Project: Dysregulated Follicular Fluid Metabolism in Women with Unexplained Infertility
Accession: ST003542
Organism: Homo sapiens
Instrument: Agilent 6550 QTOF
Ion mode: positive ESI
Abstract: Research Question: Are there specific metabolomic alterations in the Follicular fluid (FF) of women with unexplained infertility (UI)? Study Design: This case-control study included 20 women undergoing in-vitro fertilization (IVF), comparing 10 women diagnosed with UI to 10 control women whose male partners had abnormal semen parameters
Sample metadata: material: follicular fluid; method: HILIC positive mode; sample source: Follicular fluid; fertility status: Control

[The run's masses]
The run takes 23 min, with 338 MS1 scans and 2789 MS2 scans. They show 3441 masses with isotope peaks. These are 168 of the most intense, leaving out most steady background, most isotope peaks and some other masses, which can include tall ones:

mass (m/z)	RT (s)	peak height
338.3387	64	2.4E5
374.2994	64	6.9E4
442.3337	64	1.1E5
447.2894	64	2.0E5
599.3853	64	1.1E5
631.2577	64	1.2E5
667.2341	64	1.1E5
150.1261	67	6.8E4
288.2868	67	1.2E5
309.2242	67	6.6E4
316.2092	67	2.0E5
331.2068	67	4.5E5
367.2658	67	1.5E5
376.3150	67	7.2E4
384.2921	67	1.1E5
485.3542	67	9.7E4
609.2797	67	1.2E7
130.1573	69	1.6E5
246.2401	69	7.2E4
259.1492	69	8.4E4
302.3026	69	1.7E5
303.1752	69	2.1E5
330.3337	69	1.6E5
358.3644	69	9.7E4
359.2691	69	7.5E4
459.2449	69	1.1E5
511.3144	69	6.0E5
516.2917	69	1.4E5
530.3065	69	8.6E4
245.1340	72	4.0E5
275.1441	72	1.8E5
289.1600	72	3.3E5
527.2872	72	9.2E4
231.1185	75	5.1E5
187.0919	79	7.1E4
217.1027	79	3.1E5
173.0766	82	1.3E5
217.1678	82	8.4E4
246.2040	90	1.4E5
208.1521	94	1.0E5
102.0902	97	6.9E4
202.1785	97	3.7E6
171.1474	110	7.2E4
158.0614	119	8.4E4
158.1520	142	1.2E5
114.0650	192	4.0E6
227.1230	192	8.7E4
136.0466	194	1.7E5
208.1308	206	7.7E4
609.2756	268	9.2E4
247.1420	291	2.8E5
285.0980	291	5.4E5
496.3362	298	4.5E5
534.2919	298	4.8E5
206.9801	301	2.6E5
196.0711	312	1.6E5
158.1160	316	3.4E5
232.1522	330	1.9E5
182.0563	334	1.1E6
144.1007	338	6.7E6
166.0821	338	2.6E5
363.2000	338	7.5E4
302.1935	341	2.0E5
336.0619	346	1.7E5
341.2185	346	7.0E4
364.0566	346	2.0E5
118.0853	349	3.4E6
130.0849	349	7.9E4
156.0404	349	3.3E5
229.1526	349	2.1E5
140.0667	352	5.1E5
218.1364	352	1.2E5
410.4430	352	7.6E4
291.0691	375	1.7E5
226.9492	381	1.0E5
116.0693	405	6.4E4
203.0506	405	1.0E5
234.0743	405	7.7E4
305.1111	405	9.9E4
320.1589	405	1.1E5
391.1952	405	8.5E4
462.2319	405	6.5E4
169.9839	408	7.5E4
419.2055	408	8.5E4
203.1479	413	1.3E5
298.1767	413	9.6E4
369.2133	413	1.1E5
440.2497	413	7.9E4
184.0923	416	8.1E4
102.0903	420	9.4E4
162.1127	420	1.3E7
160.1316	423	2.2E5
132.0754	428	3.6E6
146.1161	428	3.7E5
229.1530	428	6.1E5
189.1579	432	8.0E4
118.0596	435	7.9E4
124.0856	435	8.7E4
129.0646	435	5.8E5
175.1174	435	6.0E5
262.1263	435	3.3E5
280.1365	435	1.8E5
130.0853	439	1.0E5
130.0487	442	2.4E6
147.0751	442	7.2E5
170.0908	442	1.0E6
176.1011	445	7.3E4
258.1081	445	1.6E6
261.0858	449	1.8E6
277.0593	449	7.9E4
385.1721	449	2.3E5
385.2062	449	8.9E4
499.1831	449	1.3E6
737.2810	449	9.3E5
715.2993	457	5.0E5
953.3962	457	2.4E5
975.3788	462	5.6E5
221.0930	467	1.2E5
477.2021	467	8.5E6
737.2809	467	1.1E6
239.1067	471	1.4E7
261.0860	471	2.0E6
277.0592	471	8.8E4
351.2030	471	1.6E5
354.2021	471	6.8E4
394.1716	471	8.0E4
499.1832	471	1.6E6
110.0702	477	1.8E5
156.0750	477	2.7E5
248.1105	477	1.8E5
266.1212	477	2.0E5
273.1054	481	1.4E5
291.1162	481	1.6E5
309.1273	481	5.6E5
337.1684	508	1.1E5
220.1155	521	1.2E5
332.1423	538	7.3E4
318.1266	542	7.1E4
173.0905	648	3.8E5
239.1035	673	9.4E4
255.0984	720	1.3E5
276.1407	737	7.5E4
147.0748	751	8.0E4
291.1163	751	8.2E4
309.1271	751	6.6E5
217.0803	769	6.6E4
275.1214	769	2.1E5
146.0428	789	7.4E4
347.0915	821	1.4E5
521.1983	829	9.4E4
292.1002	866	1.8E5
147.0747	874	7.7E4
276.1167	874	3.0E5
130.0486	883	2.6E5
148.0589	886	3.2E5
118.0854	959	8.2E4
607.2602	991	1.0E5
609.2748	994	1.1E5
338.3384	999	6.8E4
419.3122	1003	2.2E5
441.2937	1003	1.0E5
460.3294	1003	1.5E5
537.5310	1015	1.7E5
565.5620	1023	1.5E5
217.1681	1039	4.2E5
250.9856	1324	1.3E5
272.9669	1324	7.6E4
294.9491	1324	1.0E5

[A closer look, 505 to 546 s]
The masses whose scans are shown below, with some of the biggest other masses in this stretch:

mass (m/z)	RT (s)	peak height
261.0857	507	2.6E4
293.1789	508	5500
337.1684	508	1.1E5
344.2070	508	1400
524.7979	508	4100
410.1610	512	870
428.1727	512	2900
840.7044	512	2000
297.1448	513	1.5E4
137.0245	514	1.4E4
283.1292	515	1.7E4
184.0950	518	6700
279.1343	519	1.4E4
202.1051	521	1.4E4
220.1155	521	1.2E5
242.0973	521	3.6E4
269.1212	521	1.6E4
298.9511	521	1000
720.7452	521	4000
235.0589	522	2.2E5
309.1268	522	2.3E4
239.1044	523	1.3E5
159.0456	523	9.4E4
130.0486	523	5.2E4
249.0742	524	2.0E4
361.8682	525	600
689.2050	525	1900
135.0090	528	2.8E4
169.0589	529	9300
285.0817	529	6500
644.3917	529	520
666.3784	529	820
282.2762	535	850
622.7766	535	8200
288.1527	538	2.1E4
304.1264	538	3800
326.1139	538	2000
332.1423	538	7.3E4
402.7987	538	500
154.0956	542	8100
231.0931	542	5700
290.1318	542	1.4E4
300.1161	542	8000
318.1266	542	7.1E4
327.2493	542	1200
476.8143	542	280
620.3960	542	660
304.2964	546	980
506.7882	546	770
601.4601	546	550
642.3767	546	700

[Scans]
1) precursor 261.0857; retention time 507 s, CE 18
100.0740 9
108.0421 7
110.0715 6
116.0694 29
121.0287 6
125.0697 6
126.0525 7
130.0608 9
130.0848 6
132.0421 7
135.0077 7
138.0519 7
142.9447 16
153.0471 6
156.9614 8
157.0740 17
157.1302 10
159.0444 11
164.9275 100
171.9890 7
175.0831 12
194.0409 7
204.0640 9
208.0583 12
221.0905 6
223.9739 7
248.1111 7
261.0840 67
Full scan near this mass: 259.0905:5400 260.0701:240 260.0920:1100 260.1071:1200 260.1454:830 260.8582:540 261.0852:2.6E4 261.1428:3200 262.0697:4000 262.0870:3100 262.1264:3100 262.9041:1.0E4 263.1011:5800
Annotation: Low-mass fragments fit 157.0740 C10H9N2+. No confident formula. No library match.

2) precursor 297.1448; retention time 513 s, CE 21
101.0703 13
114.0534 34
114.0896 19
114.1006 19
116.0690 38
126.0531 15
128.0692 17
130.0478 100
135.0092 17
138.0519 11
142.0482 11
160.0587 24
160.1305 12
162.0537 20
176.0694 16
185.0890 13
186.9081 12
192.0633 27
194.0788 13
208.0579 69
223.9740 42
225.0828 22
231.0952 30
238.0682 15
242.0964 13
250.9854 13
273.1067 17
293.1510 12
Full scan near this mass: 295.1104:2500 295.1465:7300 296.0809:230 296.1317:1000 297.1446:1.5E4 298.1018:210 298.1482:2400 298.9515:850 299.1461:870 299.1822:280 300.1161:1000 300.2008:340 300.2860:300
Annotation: Low-mass fragments fit 142.0482 C6H8NO3+, 116.0690 C5H10NO2+, 114.0534 C5H8NO2+, 101.0703 C4H9N2O+. No confident formula. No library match.

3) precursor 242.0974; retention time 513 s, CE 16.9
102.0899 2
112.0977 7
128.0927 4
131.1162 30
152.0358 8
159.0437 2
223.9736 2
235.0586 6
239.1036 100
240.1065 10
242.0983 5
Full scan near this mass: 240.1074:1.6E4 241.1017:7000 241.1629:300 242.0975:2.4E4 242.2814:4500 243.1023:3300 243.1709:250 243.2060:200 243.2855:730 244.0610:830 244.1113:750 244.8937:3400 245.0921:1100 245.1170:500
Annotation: Ion formula probably C9H17NNaO5+. This ion alone may not settle the call. Much of the strong signal is not assigned to this ion.

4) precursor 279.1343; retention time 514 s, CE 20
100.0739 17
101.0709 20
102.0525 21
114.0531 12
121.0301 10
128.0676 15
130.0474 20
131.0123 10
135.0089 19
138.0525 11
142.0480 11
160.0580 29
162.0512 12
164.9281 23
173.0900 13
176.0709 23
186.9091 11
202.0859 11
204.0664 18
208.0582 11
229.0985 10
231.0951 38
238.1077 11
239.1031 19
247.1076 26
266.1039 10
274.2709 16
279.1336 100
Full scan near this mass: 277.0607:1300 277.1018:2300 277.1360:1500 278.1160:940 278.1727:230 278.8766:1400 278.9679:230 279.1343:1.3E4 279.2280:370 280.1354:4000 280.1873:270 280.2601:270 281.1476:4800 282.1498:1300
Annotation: Precursor loses CH4O to 247.1076. Low-mass fragments fit 173.0900 C7H13N2O3+, 114.0531 C5H8NO2+, 101.0709 C4H9N2O+. No confident formula. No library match.

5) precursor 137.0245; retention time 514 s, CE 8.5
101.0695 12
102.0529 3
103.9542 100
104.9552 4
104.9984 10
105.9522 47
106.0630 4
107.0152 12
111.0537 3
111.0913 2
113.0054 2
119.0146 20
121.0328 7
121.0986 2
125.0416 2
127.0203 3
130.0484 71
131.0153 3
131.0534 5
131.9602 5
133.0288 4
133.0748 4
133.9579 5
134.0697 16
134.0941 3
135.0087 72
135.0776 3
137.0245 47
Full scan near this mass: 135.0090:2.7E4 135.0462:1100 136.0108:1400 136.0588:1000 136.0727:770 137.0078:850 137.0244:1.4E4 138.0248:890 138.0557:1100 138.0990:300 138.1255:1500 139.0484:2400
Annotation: Precursor loses H2O to 119.0146, CH2O to 107.0152, CH4O to 104.9984. No confident formula. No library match.

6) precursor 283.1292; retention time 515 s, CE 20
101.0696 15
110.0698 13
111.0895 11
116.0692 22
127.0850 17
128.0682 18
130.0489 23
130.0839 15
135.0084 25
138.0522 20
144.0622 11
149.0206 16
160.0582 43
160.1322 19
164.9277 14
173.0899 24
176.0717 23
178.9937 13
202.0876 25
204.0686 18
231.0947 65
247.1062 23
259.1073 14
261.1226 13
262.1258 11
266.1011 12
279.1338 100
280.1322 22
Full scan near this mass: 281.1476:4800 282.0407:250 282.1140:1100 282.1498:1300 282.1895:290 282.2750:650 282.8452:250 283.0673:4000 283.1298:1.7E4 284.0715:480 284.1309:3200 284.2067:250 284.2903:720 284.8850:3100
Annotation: Ion formula probably C10H23N2O5S+. This scan alone may not settle the call.

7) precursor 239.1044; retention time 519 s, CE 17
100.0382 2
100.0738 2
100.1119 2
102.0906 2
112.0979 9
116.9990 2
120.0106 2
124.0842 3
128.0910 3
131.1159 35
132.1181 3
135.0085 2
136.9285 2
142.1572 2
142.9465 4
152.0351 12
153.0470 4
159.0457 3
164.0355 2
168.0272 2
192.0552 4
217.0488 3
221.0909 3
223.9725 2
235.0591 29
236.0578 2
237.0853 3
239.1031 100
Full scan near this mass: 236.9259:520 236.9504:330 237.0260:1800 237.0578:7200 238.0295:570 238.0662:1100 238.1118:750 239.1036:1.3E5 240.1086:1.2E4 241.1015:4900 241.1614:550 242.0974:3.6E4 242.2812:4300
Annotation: Likely 4-(2-Hydroxyethyl)-1-piperazineethanesulfonic acid, O=S(=O)(O)CCN1CCN(CCO)CC1 or a close isomer (C8H18N2O4S, [M+H]+). Confidence 0.75.
Possible structures for C8H18N2O4S [M+H]+ (probability):
  4-(2-Hydroxyethyl)-1-piperazineethanesulfonic acid, O=S(=O)(O)CCN1CCN(CCO)CC1 (0.47)
  other (0.53)
Assigned peaks:
  100.0382 C4H6NO2+
  100.1119 C6H14N+ (loss of C2H5NO4S)
  102.0906 C5H12NO+ (loss of C3H7NO3S)
  116.9990 C4H5O2S+
  120.0106 C3H6NO2S+ (loss of C5H13NO2)
  131.1159 C6H15N2O+ (loss of C2H4O3S)
  153.0470 C7H9N2S+
  159.0457 C7H11O2S+
  164.0355 C5H10NO3S+ (loss of C3H9NO)
  239.1031 precursor

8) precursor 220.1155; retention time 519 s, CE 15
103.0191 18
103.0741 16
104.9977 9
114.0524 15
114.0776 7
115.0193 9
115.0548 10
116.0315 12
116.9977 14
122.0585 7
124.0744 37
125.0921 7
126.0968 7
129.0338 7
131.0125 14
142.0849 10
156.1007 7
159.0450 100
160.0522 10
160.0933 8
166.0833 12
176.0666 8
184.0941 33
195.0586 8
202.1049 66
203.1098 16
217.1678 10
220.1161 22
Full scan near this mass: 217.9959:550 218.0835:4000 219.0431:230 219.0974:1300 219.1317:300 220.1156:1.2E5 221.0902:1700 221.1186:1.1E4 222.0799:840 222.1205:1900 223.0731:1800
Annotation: Ion formula probably C9H18NO5+. This scan alone may not settle the call.

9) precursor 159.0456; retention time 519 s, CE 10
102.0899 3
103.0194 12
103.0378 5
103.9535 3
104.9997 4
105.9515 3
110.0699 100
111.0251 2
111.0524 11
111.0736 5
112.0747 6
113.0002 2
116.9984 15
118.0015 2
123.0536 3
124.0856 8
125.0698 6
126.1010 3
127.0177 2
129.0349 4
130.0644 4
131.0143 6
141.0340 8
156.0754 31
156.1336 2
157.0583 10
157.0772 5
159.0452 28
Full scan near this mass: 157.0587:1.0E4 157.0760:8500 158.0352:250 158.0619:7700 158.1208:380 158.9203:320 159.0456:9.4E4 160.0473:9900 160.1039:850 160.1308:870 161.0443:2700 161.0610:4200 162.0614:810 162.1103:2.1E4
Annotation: Precursor loses C3H6 to 116.9984. Low-mass fragments fit 110.0699 C5H8N3+. No confident formula. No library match.

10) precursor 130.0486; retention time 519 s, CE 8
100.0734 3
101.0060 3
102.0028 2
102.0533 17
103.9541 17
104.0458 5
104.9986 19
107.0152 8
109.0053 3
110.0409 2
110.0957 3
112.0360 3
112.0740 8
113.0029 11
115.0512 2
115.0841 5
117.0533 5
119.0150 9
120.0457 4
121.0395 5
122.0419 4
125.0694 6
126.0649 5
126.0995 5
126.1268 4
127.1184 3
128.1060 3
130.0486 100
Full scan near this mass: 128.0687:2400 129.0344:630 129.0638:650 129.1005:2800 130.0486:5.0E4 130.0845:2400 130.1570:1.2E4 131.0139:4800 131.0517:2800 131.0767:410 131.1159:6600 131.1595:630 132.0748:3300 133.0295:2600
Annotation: Ion formula probably C5H8NO3+. This scan alone may not settle the call.

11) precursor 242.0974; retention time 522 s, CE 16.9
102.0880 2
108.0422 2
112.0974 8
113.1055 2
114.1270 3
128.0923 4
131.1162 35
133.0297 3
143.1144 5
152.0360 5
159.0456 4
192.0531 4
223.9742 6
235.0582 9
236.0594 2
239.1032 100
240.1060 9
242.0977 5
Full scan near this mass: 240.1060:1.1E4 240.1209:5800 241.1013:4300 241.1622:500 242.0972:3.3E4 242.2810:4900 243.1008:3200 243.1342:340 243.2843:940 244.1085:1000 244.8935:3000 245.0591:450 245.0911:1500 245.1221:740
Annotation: Appears at about the same time as scan 8, and together they fit one molecule, C9H17NO5, as [M+H]+ there and [M+Na]+ here. That would make the ion C9H17NNaO5+.

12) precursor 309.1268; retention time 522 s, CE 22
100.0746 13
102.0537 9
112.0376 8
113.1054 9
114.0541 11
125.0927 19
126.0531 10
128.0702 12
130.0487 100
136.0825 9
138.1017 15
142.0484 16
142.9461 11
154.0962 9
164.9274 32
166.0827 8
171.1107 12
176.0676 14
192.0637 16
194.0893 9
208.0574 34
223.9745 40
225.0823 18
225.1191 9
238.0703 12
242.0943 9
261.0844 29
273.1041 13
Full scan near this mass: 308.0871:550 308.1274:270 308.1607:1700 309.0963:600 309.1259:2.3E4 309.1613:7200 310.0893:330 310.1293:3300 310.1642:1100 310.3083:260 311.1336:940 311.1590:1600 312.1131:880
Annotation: C11H21N2O8+; most likely C11H20N2O8 as [M+H]+. No structure assigned. This scan alone may not settle the call. Confidence 0.87.
Possible structures for C11H20N2O8 [M+H]+ (probability):
  NC(=O)CCC(NCC(=O)C(O)C(O)C(O)CO)C(=O)O (0.33)
  other (0.67)
Assigned peaks:
  100.0746 C5H10NO+
  102.0537 C4H8NO2+
  112.0376 C5H6NO2+ (loss of C6H15NO6)
  113.1054 C6H13N2+ (loss of C5H8O8)
  114.0541 C5H8NO2+ (loss of C6H13NO6)
  126.0531 C6H8NO2+ (loss of C5H13NO6)
  128.0702 C6H10NO2+ (loss of C5H11NO6)
  130.0487 C5H8NO3+ (loss of C6H13NO5)
  142.0484 C6H8NO3+ (loss of C5H13NO5)
  171.1107 C8H15N2O2+ (loss of C3H6O6)
  192.0637 C10H10NO3+
  238.0703 C11H12NO5+

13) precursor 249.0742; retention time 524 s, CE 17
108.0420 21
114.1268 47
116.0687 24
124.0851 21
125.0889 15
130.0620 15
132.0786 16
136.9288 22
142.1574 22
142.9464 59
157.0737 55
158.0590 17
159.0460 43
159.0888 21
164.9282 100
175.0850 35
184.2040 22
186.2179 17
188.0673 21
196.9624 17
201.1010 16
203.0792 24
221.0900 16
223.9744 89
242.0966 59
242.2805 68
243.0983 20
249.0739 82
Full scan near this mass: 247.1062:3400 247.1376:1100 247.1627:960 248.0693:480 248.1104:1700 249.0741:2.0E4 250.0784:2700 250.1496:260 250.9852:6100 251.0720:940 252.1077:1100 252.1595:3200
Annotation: Low-mass fragments fit 124.0851 C6H10N3+, 116.0687 C5H10NO2+. No confident formula. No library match.

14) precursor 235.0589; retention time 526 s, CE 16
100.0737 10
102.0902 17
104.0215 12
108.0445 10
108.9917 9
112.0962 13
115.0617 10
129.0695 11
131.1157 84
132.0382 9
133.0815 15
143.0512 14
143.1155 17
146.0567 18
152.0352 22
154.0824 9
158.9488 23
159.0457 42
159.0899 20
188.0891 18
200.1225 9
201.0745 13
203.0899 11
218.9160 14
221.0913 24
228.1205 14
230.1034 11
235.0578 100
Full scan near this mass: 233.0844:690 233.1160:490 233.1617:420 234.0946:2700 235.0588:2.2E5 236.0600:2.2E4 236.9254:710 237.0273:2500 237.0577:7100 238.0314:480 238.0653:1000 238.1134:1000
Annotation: Low-mass fragments fit 129.0695 C10H9+. No confident formula. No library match.

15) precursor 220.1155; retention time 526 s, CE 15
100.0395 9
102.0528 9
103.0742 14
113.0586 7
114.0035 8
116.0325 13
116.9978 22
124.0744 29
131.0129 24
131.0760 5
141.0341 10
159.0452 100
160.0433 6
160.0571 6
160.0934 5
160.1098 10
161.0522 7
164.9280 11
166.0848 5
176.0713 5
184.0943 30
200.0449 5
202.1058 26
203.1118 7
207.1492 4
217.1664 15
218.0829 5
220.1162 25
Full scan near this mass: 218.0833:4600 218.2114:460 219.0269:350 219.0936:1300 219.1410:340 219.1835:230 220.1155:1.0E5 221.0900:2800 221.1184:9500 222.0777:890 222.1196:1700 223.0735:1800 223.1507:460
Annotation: Ion formula probably C9H18NO5+. This scan alone may not settle the call. Much of the strong signal is not assigned to this ion.

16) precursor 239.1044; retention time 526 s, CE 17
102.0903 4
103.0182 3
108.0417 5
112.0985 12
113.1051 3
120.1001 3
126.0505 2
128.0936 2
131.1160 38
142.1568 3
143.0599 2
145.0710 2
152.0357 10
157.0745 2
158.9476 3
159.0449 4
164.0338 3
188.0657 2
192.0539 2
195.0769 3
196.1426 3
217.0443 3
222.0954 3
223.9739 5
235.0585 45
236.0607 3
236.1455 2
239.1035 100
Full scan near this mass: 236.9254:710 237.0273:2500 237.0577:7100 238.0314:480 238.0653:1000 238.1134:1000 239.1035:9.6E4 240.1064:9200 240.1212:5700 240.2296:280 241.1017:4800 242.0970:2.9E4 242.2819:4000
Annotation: Composition C8H19N2O4S+; not identified further. Confidence 1.00.
Assigned peaks:
  102.0903 C5H12NO+ (loss of C3H7NO3S)
  120.1001 C5H14NO2+ (loss of C3H5NO2S)
  131.1160 C6H15N2O+ (loss of C2H4O3S)
  152.0357 C4H10NO3S+ (loss of C4H9NO)
  239.1035 precursor

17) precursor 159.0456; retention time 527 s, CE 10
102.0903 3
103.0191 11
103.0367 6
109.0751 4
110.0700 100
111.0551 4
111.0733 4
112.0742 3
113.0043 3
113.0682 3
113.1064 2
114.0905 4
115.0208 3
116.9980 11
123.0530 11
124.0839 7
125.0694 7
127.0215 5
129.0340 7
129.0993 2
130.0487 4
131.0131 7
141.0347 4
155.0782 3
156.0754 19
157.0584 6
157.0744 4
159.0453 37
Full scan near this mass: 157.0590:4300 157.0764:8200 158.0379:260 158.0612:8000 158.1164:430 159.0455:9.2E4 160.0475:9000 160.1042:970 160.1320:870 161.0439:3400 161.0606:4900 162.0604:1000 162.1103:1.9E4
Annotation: Precursor loses C3H6 to 116.9980. Low-mass fragments fit 110.0700 C5H8N3+. No confident formula. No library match.

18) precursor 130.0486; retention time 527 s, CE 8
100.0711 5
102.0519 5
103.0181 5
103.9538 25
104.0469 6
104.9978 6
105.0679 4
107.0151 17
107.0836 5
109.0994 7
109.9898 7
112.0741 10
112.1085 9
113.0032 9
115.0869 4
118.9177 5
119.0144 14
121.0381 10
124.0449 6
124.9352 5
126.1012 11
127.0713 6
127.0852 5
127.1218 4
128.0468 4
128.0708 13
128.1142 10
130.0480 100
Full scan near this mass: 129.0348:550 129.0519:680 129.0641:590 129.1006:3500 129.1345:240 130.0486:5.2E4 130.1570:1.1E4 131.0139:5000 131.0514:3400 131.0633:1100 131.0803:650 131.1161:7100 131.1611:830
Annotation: Ion formula probably C5H8NO3+.

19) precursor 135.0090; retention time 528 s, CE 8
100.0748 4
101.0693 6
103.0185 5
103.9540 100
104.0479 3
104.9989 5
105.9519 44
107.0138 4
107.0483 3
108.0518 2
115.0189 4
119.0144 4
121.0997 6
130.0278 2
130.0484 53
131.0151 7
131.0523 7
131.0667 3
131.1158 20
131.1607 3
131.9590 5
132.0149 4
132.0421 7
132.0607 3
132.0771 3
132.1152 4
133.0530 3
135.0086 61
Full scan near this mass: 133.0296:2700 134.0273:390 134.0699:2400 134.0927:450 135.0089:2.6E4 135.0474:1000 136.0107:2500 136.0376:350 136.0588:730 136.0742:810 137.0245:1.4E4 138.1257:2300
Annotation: No confident formula. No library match.

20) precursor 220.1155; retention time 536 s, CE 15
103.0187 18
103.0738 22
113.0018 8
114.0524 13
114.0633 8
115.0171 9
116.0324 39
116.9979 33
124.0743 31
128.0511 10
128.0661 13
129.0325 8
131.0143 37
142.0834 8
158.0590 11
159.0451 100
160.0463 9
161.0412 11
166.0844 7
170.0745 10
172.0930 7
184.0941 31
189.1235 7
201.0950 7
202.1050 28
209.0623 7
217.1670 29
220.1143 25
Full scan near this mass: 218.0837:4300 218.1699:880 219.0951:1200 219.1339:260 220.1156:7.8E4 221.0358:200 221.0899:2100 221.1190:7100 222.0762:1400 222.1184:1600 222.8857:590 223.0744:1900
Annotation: Ion formula probably C9H18NO5+. Much of the strong signal is not assigned to this ion.

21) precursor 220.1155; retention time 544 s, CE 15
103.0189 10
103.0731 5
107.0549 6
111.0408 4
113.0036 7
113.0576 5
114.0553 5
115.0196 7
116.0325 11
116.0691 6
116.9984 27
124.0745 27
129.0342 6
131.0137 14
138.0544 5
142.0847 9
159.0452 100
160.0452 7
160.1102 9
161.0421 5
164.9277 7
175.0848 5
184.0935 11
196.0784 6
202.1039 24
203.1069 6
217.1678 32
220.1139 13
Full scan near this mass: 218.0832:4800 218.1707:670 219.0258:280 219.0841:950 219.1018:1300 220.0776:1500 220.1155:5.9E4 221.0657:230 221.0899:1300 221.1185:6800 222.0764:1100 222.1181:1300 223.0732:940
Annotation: Ion formula probably C9H18NO5+. This scan alone may not settle the call. Much of the strong signal is not assigned to this ion.

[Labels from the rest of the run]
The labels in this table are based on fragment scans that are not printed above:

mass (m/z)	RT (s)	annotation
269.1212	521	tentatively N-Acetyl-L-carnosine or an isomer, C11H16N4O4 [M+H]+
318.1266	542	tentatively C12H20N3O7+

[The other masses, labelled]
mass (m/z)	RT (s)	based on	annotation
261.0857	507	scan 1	unknown
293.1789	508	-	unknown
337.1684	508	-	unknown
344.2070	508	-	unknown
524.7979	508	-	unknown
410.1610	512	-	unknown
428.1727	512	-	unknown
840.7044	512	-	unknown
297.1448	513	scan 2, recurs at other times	unknown (perhaps background, or a peak's tail)
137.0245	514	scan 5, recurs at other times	unknown (perhaps background, or a peak's tail)
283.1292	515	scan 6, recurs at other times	tentatively C10H23N2O5S+ (perhaps background, or a peak's tail)
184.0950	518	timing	probably [M+H-2H2O]+ of the molecule that gives 220.1155 (tentatively C9H17NO5)
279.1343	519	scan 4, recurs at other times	unknown (perhaps background, or a peak's tail)
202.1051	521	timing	probably [M+H-H2O]+ of the molecule that gives 220.1155 (tentatively C9H17NO5)
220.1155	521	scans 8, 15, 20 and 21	tentatively C9H18NO5+, which with 242.0973, 202.1051 and 184.0950 fits [M+H]+ of C9H17NO5
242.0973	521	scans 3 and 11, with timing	probably [M+Na]+ of the molecule that gives 220.1155 (tentatively C9H17NO5)
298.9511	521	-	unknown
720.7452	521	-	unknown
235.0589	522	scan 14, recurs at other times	unknown (perhaps background, or a peak's tail)
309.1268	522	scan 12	probably C11H20N2O8 [M+H]+
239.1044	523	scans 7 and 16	likely 4-(2-Hydroxyethyl)-1-piperazineethanesulfonic acid or an isomer, C8H18N2O4S [M+H]+, usually a lab contaminant
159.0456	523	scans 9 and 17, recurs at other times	unknown (perhaps background, or a peak's tail)
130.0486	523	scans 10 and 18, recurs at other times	tentatively C5H8NO3+ (perhaps background, or a peak's tail)
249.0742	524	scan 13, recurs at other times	unknown (perhaps background, or a peak's tail)
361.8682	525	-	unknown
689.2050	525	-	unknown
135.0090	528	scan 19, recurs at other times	unknown (perhaps background, or a peak's tail)
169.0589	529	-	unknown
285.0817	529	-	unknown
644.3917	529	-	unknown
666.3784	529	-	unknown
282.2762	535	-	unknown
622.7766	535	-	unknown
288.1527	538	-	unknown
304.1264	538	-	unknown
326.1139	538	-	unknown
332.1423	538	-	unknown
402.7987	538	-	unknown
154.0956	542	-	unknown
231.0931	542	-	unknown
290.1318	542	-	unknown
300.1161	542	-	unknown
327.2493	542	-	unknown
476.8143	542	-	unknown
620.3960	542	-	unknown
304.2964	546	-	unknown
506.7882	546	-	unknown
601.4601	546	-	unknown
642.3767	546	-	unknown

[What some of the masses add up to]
- At 521 s, 4 masses probably come from one molecule, C9H17NO5: 220.1155 [M+H]+, 242.0973 [M+Na]+, 202.1051 [M+H-H2O]+ and 184.0950 [M+H-2H2O]+.